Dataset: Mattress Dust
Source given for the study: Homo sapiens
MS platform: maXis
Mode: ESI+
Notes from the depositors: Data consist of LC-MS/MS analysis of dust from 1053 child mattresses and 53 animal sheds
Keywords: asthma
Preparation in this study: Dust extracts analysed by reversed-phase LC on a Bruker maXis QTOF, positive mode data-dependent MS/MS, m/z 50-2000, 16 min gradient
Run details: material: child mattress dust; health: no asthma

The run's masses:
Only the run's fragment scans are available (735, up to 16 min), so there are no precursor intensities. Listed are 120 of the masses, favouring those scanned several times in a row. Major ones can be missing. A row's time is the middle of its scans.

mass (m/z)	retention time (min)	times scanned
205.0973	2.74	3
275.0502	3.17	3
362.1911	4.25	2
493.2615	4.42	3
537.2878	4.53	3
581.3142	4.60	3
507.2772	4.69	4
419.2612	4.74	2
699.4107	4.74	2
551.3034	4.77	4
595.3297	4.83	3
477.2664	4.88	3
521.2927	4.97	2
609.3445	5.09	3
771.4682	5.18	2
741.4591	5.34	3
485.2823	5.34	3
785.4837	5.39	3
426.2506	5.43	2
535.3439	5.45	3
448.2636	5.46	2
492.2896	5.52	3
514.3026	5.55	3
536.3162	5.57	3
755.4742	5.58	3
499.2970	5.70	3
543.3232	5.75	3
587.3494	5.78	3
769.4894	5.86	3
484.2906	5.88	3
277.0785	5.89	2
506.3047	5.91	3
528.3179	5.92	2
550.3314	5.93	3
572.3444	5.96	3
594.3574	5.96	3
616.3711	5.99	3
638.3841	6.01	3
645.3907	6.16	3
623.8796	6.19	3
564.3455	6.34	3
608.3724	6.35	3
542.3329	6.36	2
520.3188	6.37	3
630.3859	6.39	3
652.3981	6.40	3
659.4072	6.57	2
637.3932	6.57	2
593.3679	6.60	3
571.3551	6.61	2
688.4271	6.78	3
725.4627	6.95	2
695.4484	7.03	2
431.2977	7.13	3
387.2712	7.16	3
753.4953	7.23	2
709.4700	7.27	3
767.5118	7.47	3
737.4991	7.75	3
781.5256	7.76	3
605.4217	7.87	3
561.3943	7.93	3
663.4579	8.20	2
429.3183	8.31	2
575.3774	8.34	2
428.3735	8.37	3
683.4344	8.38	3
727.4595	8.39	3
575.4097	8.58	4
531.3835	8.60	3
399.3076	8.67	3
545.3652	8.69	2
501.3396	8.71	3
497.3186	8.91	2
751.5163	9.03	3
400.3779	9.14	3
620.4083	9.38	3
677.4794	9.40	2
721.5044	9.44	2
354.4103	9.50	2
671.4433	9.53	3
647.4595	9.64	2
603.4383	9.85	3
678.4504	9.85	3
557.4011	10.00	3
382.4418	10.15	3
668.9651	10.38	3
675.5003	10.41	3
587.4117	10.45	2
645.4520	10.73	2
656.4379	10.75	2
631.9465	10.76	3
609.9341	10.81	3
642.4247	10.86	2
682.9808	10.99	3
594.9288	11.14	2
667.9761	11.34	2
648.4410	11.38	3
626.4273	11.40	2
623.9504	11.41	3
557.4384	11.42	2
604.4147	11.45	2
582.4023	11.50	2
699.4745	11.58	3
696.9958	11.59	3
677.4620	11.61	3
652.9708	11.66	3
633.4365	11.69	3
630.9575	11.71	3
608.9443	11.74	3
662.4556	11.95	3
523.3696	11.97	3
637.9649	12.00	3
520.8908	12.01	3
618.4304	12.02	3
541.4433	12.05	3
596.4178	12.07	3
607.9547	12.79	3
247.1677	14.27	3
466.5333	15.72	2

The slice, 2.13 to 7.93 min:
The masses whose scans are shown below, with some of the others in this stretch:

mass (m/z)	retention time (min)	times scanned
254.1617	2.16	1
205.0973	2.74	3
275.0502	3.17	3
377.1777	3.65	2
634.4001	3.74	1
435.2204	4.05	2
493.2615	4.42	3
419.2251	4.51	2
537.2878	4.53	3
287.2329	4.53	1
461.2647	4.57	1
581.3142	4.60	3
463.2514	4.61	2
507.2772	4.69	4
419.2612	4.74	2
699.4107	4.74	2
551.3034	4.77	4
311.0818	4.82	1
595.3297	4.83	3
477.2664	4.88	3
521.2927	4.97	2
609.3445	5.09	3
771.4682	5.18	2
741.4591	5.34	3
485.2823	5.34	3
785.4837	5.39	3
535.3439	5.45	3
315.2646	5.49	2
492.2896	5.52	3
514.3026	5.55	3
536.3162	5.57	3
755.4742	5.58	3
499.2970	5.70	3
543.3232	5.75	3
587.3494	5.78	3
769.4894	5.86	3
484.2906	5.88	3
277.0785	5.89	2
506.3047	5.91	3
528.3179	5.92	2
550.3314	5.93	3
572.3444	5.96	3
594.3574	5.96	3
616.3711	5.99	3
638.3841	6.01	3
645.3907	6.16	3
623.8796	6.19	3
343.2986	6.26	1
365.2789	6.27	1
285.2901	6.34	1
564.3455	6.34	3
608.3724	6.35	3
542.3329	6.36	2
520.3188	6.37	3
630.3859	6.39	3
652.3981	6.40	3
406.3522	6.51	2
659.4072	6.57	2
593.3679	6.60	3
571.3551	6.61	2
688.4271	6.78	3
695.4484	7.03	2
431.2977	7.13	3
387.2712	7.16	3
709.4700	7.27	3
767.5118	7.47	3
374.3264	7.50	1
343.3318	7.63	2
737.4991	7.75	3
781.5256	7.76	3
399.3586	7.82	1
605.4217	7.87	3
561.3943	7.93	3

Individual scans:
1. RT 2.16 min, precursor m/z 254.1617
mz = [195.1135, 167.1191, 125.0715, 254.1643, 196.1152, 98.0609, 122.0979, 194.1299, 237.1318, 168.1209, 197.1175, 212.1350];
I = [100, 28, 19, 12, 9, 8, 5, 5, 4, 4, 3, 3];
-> Tentatively Verpacamide A, NC(N)=NCCCC1NC(=O)C2CCCN2C1=O or a related isomer (C11H19N5O2, [M+H]+). Likely class: Carboxylic acids and derivatives.
Fragment ions: 98.0609 C5H8NO+; 122.0979 C8H12N+; 125.0715 C6H9N2O+; 167.1191 C9H15N2O+ (C2H5N3O lost); 194.1299 C10H16N3O+ (CH4N2O lost); 195.1135 C10H15N2O2+ (CH5N3 lost)

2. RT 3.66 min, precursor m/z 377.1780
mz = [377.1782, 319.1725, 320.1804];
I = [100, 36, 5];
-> Tentative composition C15H30NaO9+.

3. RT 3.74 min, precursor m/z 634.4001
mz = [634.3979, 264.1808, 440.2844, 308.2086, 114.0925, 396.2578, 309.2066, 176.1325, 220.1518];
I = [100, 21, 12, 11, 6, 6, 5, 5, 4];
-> Tentative composition C28H60NO14+.
Fragment ions: 114.0925 C6H12NO+; 220.1518 C10H22NO4+; 264.1808 C12H26NO5+; 308.2086 C14H30NO6+; 309.2066 C18H29O4+; 396.2578 C18H38NO8+; 440.2844 C20H42NO9+; 634.3979 C28H60NO14+ precursor
Ranked candidates for C28H59NO14 [M+H]+: 0.06 NCCOCCOCCOCCOCCOCCOCCOCCOCCOCCOCCOCCOCCOCCO; 0.06 OCCOCCOCCOCCOCCOCCOCCNCCOCCOCCOCCOCCOCCOCCO; 0.05 OCCOCCOCCOCCOCCOCCNCCOCCOCCOCCOCCOCCOCCOCCO; 0.83 other

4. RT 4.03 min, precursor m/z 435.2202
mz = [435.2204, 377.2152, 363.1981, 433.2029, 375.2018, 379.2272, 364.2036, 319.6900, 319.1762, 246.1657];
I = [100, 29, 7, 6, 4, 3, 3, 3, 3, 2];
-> Losses from the precursor: C2H4O2 to 375.2018. Formula candidates: C24H35O5S+, score 0.26.

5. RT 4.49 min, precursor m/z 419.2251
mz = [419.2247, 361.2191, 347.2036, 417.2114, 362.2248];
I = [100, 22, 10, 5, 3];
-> [M+Na]+ of C18H36O9; best candidate, uncertain: CCCCOCCOCCOCCOCCOCCOCCOCC(=O)O. Likely class: Carboxylic acids and derivatives.
Ranked candidates for C18H36O9 [M+Na]+: 0.70 CCCCOCCOCCOCCOCCOCCOCCOCC(=O)O; 0.30 other

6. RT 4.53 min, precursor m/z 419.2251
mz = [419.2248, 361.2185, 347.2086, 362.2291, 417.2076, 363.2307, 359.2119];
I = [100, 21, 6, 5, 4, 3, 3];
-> [M+Na]+ of C18H36O9; best candidate, uncertain: CCCCOCCOCCOCCOCCOCCOCCOCC(=O)O. Likely class: Carboxylic acids and derivatives.
Fragment ions: 347.2086 C17H31O7+; 419.2248 C18H36NaO9+ precursor
Ranked candidates for C18H36O9 [M+Na]+: 0.69 CCCCOCCOCCOCCOCCOCCOCCOCC(=O)O; 0.31 other

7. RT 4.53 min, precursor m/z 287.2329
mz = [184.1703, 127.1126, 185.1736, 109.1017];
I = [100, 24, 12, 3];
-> Likely carboxymethyl-dimethyl-[3-(octanoylamino)propyl]azanium, CCCCCCCC(=O)NCCC[N+](C)(C)CC(=O)[O-] (C15H30N2O3, [M+H]+).
Fragment ions: 127.1126 C8H15O+ from *C(=O)CCCCCCC; 184.1703 C11H22NO+ from *CCCNC(=O)CCCCCCC
Ranked candidates for C15H30N2O3 [M+H]+: 0.82 carboxymethyl-dimethyl-[3-(octanoylamino)propyl]azanium, CCCCCCCC(=O)NCCC[N+](C)(C)CC(=O)[O-]; 0.18 other

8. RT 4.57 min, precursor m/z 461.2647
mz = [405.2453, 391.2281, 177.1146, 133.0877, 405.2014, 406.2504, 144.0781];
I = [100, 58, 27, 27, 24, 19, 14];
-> Losses from the precursor: C4H8 to 405.2014.

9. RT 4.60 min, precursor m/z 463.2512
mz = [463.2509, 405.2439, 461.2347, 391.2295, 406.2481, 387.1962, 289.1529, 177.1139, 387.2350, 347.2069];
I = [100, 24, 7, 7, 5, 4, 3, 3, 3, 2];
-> Ion C20H40NaO10+, likely [M+Na]+ of C20H40O10; structure open. Likely class: Carboxylic acids and derivatives.
Fragment ions: 177.1139 C8H17O4+; 387.1962 C17H32NaO8+ (C3H8O2 lost); 463.2509 C20H40NaO10+ precursor
Ranked candidates for C20H40O10 [M+Na]+: 0.52 CCCCOCCOCCOCCOCCOCCOCCOCCOCC(=O)O; 0.48 other

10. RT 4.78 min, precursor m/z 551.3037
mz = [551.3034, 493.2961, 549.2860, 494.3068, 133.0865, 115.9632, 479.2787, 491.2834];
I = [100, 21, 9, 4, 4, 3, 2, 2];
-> Losses from the precursor: C2H4O2 to 491.2834. Formula candidates: C33H43O7+, score 0.13.

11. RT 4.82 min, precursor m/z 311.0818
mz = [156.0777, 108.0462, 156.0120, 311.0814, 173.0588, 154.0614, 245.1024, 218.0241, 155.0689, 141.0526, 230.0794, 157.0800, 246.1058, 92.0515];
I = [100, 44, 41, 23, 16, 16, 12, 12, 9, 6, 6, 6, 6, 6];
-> Likely Sulfadimethoxine, COc1cc(NS(=O)(=O)c2ccc(N)cc2)nc(OC)n1 (C12H14N4O4S, [M+H]+).
Fragment ions: 92.0515 C3H10NS+; 154.0614 C6H8N3O2+ from *Nc1cc(OC)nc(OC)n1; 156.0120 C6H6NO2S+ from *S(=O)(=O)c1ccc(N)cc1; 156.0777 C6H10N3O2+ from *Nc1cc(OC)nc(OC)n1; 218.0241 C6H8N3O4S+ from *S(=O)(=O)Nc1cc(OC)nc(OC)n1; 245.1024 C12H13N4O2+ (H2O2S lost); 311.0814 C12H15N4O4S+ precursor
Ranked candidates for C12H14N4O4S [M+H]+: 0.79 Sulfadimethoxine, COc1cc(NS(=O)(=O)c2ccc(N)cc2)nc(OC)n1; 0.09 sulphamoprine, COc1cc(OC)nc(NS(=O)(=O)c2ccc(N)cc2)n1; 0.05 Sulfadoxine, COc1ncnc(NS(=O)(=O)c2ccc(N)cc2)c1OC; 0.07 other

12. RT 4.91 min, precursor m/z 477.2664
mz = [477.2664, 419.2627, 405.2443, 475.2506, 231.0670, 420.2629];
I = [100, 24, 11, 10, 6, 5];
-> Formula candidates: C30H37O5+, score 0.14.

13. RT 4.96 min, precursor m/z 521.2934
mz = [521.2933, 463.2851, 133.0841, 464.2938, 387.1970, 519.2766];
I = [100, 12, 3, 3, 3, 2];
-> Formula candidates: C25H45O11+, score 0.16.

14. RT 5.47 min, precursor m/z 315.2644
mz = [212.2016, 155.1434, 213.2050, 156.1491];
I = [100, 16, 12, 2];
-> [M+H]+ of C17H34N2O3; best candidate, uncertain: 2-[3-(decanoylamino)propyl-dimethylazaniumyl]acetate, CCCCCCCCCC(=O)NCCC[N+](C)(C)CC(=O)[O-].
Fragment ions: 155.1434 C10H19O+; 212.2016 C13H26NO+
Ranked candidates for C17H34N2O3 [M+H]+: 0.54 2-[3-(decanoylamino)propyl-dimethylazaniumyl]acetate, CCCCCCCCCC(=O)NCCC[N+](C)(C)CC(=O)[O-]; 0.46 other

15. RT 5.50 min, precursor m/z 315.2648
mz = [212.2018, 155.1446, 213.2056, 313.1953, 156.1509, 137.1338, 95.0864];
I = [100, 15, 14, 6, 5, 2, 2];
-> [M+H]+ of C17H34N2O3; best candidate, uncertain: 2-[3-(decanoylamino)propyl-dimethylazaniumyl]acetate, CCCCCCCCCC(=O)NCCC[N+](C)(C)CC(=O)[O-].
Fragment ions: 155.1446 C10H19O+; 212.2018 C13H26NO+
Ranked candidates for C17H34N2O3 [M+H]+: 0.53 2-[3-(decanoylamino)propyl-dimethylazaniumyl]acetate, CCCCCCCCCC(=O)NCCC[N+](C)(C)CC(=O)[O-]; 0.47 other

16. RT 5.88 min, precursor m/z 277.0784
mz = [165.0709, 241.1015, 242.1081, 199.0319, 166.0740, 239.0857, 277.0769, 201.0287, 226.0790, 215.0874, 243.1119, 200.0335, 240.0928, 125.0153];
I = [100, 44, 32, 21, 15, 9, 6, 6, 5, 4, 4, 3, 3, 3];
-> Tentatively (2-Chlorophenyl)diphenylmethanol, OC(c1ccccc1)(c1ccccc1)c1ccccc1Cl or a related isomer (C19H15ClO, [M+H-H2O]+). Likely class: Triphenyl compounds.
Fragment ions: 165.0709 C13H9+; 199.0319 C13H8Cl+ (C6H6 lost); 215.0874 C17H11+ (C2H3Cl lost); 241.1015 C19H13+ (HCl lost); 277.0769 C19H14Cl+ precursor
Ranked candidates for C19H15ClO [M+H-H2O]+: 0.44 (2-Chlorophenyl)diphenylmethanol, OC(c1ccccc1)(c1ccccc1)c1ccccc1Cl; 0.56 other

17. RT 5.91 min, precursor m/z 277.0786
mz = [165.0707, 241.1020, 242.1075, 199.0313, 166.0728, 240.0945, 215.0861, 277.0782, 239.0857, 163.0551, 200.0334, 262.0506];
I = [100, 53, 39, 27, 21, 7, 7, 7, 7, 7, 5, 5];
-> Tentatively (2-Chlorophenyl)diphenylmethanol, OC(c1ccccc1)(c1ccccc1)c1ccccc1Cl or a related isomer (C19H15ClO, [M+H-H2O]+). Likely class: Triphenyl compounds.
Fragment ions: 163.0551 C13H7+; 165.0707 C13H9+; 199.0313 C13H8Cl+ (C6H6 lost); 215.0861 C17H11+ (C2H3Cl lost); 241.1020 C19H13+ (HCl lost); 277.0782 C19H14Cl+ precursor
Ranked candidates for C19H15ClO [M+H-H2O]+: 0.44 (2-Chlorophenyl)diphenylmethanol, OC(c1ccccc1)(c1ccccc1)c1ccccc1Cl; 0.56 other

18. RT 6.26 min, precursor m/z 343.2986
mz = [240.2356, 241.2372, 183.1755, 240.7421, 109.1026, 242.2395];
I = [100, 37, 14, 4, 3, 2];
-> Composition C19H39N2O3+; not identified further. Some main peaks are unassigned, so the spectrum may be mixed.

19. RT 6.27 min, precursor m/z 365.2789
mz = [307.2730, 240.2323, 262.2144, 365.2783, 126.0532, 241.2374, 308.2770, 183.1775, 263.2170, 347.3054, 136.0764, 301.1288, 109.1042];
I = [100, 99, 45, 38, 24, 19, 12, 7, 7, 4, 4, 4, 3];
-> [M+Na]+ of C19H38N2O3: Lauramidopropyl betaine, CCCCCCCCCCCC(=O)NCCC[N+](C)(C)CC(=O)[O-], or an isomer much like it. Likely class: Carboxylic acids and derivatives.
Fragment ions: 136.0764 C8H10NO+; 240.2323 C15H30NO+; 365.2783 C19H38N2NaO3+ precursor

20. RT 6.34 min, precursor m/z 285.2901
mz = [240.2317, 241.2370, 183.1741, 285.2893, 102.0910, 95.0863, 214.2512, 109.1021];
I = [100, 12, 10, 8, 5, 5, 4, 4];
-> [M+H]+ of C17H36N2O; probably N-[3-(Dimethylamino)propyl]dodecanamide, CCCCCCCCCCCC(=O)NCCCN(C)C or a near isomer. Likely class: Fatty Acyls.
Fragment ions: 95.0863 C7H11+; 102.0910 C5H12NO+; 183.1741 C12H23O+; 214.2512 C14H32N+ (C3H5NO lost); 240.2317 C15H30NO+ (C2H7N lost); 285.2893 C17H37N2O+ precursor

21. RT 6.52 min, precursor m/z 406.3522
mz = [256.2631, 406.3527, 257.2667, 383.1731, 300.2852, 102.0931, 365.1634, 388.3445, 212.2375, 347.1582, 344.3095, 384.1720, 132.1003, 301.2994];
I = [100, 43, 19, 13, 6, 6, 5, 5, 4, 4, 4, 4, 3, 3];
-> [M+H]+ of C22H47NO5; probably CCCCCCCCCCCCN(CCO)CCOCCOCCOCCO or a near isomer.
Fragment ions: 102.0931 C5H12NO+; 212.2375 C14H30N+; 256.2631 C16H34NO+; 388.3445 C22H46NO4+ (H2O lost); 406.3527 C22H48NO5+ precursor

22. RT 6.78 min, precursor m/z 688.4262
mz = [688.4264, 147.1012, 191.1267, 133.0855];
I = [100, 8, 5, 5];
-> Tentative composition C35H62NO12+.
Fragment ions: 133.0855 C6H13O3+; 147.1012 C7H15O3+; 191.1267 C9H19O4+; 688.4264 C35H62NO12+ precursor

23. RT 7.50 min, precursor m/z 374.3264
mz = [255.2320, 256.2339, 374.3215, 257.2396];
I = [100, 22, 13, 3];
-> Tentatively bis(2-hydroxyethyl)-methyl-(2-tetradecanoyloxyethyl)azanium, CCCCCCCCCCCCCC(=O)OCC[N+](C)(CCO)CCO or a related isomer (C21H44NO4, [M]+).
Fragment ions: 255.2320 C16H31O2+

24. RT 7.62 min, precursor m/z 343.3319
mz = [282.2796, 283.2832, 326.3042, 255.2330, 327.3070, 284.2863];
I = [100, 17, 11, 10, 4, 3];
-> Ion C20H43N2O2+, likely [M+H]+ of C20H42N2O2; structure open.
Fragment ions: 255.2330 C16H31O2+ (C4H12N2 lost); 282.2796 C18H36NO+ (C2H7NO lost); 326.3042 C20H40NO2+ (NH3 lost)

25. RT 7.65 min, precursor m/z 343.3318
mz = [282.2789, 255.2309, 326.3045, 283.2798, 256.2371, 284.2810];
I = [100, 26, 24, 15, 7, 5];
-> Ion C20H43N2O2+, likely [M+H]+ of C20H42N2O2; structure open.
Fragment ions: 255.2309 C16H31O2+ (C4H12N2 lost); 282.2789 C18H36NO+ (C2H7NO lost); 326.3045 C20H40NO2+ (NH3 lost)

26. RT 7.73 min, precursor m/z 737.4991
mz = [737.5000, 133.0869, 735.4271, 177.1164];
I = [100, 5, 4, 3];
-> Tentative composition C38H71O13+. What was isolated is the M+2 isotope of that ion.

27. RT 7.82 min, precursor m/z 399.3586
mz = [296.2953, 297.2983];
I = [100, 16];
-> [M+H]+ of C23H46N2O3; probably pendecamaine, CCCCCCCCCCCCCCCC(=O)NCCC[N+](C)(C)CC(=O)[O-] or a near isomer. Likely class: Carboxylic acids and derivatives.
Fragment ions: 296.2953 C19H38NO+

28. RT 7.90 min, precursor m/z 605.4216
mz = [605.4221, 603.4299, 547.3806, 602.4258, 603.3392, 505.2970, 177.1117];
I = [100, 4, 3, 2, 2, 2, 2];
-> Tentative composition C30H62NaO10+.

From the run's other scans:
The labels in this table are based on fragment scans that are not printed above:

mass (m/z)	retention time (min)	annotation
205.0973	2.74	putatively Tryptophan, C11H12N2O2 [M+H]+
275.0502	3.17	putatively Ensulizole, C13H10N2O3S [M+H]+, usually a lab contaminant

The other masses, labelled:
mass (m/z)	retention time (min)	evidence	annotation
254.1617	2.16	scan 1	tentatively Verpacamide A or an isomer, C11H19N5O2 [M+H]+
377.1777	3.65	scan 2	tentatively C15H30NaO9+
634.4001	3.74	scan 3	tentatively C28H60NO14+
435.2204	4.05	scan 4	unknown
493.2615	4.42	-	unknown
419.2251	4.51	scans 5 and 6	tentatively CCCCOCCOCCOCCOCCOCCOCCOCC(=O)O, C18H36O9 [M+Na]+, usually a lab contaminant
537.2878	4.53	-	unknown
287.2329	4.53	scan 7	likely carboxymethyl-dimethyl-[3-(octanoylamino)propyl]azanium, C15H30N2O3 [M+H]+, usually a lab contaminant
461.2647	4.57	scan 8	unknown
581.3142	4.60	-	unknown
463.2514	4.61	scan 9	probably C20H40O10 [M+Na]+, in a PEG-type series, so probably a contaminant
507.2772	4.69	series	probably a PEG-type polymer or detergent, one of a series with steps of C2H4O
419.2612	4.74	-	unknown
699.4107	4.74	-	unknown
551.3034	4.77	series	probably a PEG-type polymer or detergent, one of a series with steps of C2H4O
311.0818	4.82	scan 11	likely Sulfadimethoxine, C12H14N4O4S [M+H]+, often an added standard
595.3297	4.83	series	probably a PEG-type polymer or detergent, one of a series with steps of C2H4O
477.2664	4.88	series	probably a PEG-type polymer or detergent, one of a series with steps of C2H4O
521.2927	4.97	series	probably a PEG-type polymer or detergent, one of a series with steps of C2H4O
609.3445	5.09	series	probably a PEG-type polymer or detergent, one of a series with steps of C2H4O
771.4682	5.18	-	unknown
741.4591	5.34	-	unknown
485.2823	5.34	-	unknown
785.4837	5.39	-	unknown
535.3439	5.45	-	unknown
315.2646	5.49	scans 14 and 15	tentatively 2-[3-(decanoylamino)propyl-dimethylazaniumyl]acetate, C17H34N2O3 [M+H]+, usually a lab contaminant
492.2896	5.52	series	probably a PEG-type polymer or detergent, one of a series with steps of C2H4O
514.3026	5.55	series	probably a PEG-type polymer or detergent, one of a series with steps of C2H4O
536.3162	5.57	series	probably a PEG-type polymer or detergent, one of a series with steps of C2H4O
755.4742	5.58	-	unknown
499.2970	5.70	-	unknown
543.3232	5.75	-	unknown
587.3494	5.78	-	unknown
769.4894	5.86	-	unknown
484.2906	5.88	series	probably a PEG-type polymer or detergent, one of a series with steps of C2H4O
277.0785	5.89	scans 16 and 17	tentatively (2-Chlorophenyl)diphenylmethanol or an isomer, C19H15ClO [M+H-H2O]+
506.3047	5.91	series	probably a PEG-type polymer or detergent, one of a series with steps of C2H4O
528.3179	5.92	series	probably a PEG-type polymer or detergent, one of a series with steps of C2H4O
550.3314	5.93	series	probably a PEG-type polymer or detergent, one of a series with steps of C2H4O
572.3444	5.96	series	probably a PEG-type polymer or detergent, one of a series with steps of C2H4O
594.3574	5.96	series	probably a PEG-type polymer or detergent, one of a series with steps of C2H4O
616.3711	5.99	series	probably a PEG-type polymer or detergent, one of a series with steps of C2H4O
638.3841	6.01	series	probably a PEG-type polymer or detergent, one of a series with steps of C2H4O
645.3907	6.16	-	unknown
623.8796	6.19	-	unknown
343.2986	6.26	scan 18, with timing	probably [M+H]+ of the molecule that gives 365.2789 (Lauramidopropyl betaine or an isomer), usually a lab contaminant
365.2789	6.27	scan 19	Lauramidopropyl betaine or an isomer, C19H38N2O3 [M+Na]+, usually a lab contaminant
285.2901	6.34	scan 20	likely N-[3-(Dimethylamino)propyl]dodecanamide or an isomer, C17H36N2O [M+H]+, usually a lab contaminant
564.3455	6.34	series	probably a PEG-type polymer or detergent, one of a series with steps of C2H4O
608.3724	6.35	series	probably a PEG-type polymer or detergent, one of a series with steps of C2H4O
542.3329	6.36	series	probably a PEG-type polymer or detergent, one of a series with steps of C2H4O
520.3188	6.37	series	probably a PEG-type polymer or detergent, one of a series with steps of C2H4O
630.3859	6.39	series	probably a PEG-type polymer or detergent, one of a series with steps of C2H4O
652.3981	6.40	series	probably a PEG-type polymer or detergent, one of a series with steps of C2H4O
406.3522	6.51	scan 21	likely CCCCCCCCCCCCN(CCO)CCOCCOCCOCCO or an isomer, C22H47NO5 [M+H]+, usually a lab contaminant
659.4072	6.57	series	probably a PEG-type polymer or detergent, one of a series with steps of C2H4O
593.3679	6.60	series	probably a PEG-type polymer or detergent, one of a series with steps of C2H4O
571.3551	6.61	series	probably a PEG-type polymer or detergent, one of a series with steps of C2H4O
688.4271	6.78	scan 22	tentatively C35H62NO12+
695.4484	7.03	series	probably a PEG-type polymer or detergent, one of a series with steps of C2H4O
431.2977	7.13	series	probably a PEG-type polymer or detergent, one of a series with steps of C2H4O
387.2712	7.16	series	probably a PEG-type polymer or detergent, one of a series with steps of C2H4O
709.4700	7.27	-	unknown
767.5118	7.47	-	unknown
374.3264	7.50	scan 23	tentatively bis(2-hydroxyethyl)-methyl-(2-tetradecanoyloxyethyl)azanium or an isomer, C21H44NO4 [M]+, usually a lab contaminant
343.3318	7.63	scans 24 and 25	probably C20H42N2O2 [M+H]+
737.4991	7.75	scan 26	perhaps an isotope peak of C38H71O13+
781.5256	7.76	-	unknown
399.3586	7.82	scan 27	likely pendecamaine or an isomer, C23H46N2O3 [M+H]+, usually a lab contaminant
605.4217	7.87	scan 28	tentatively C30H62NaO10+
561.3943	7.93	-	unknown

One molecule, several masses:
- At 6.27 min, 2 masses probably come from one molecule, Lauramidopropyl betaine or an isomer (C19H38N2O3), usually a lab contaminant: 365.2789 [M+Na]+ and 343.2986 [M+H]+.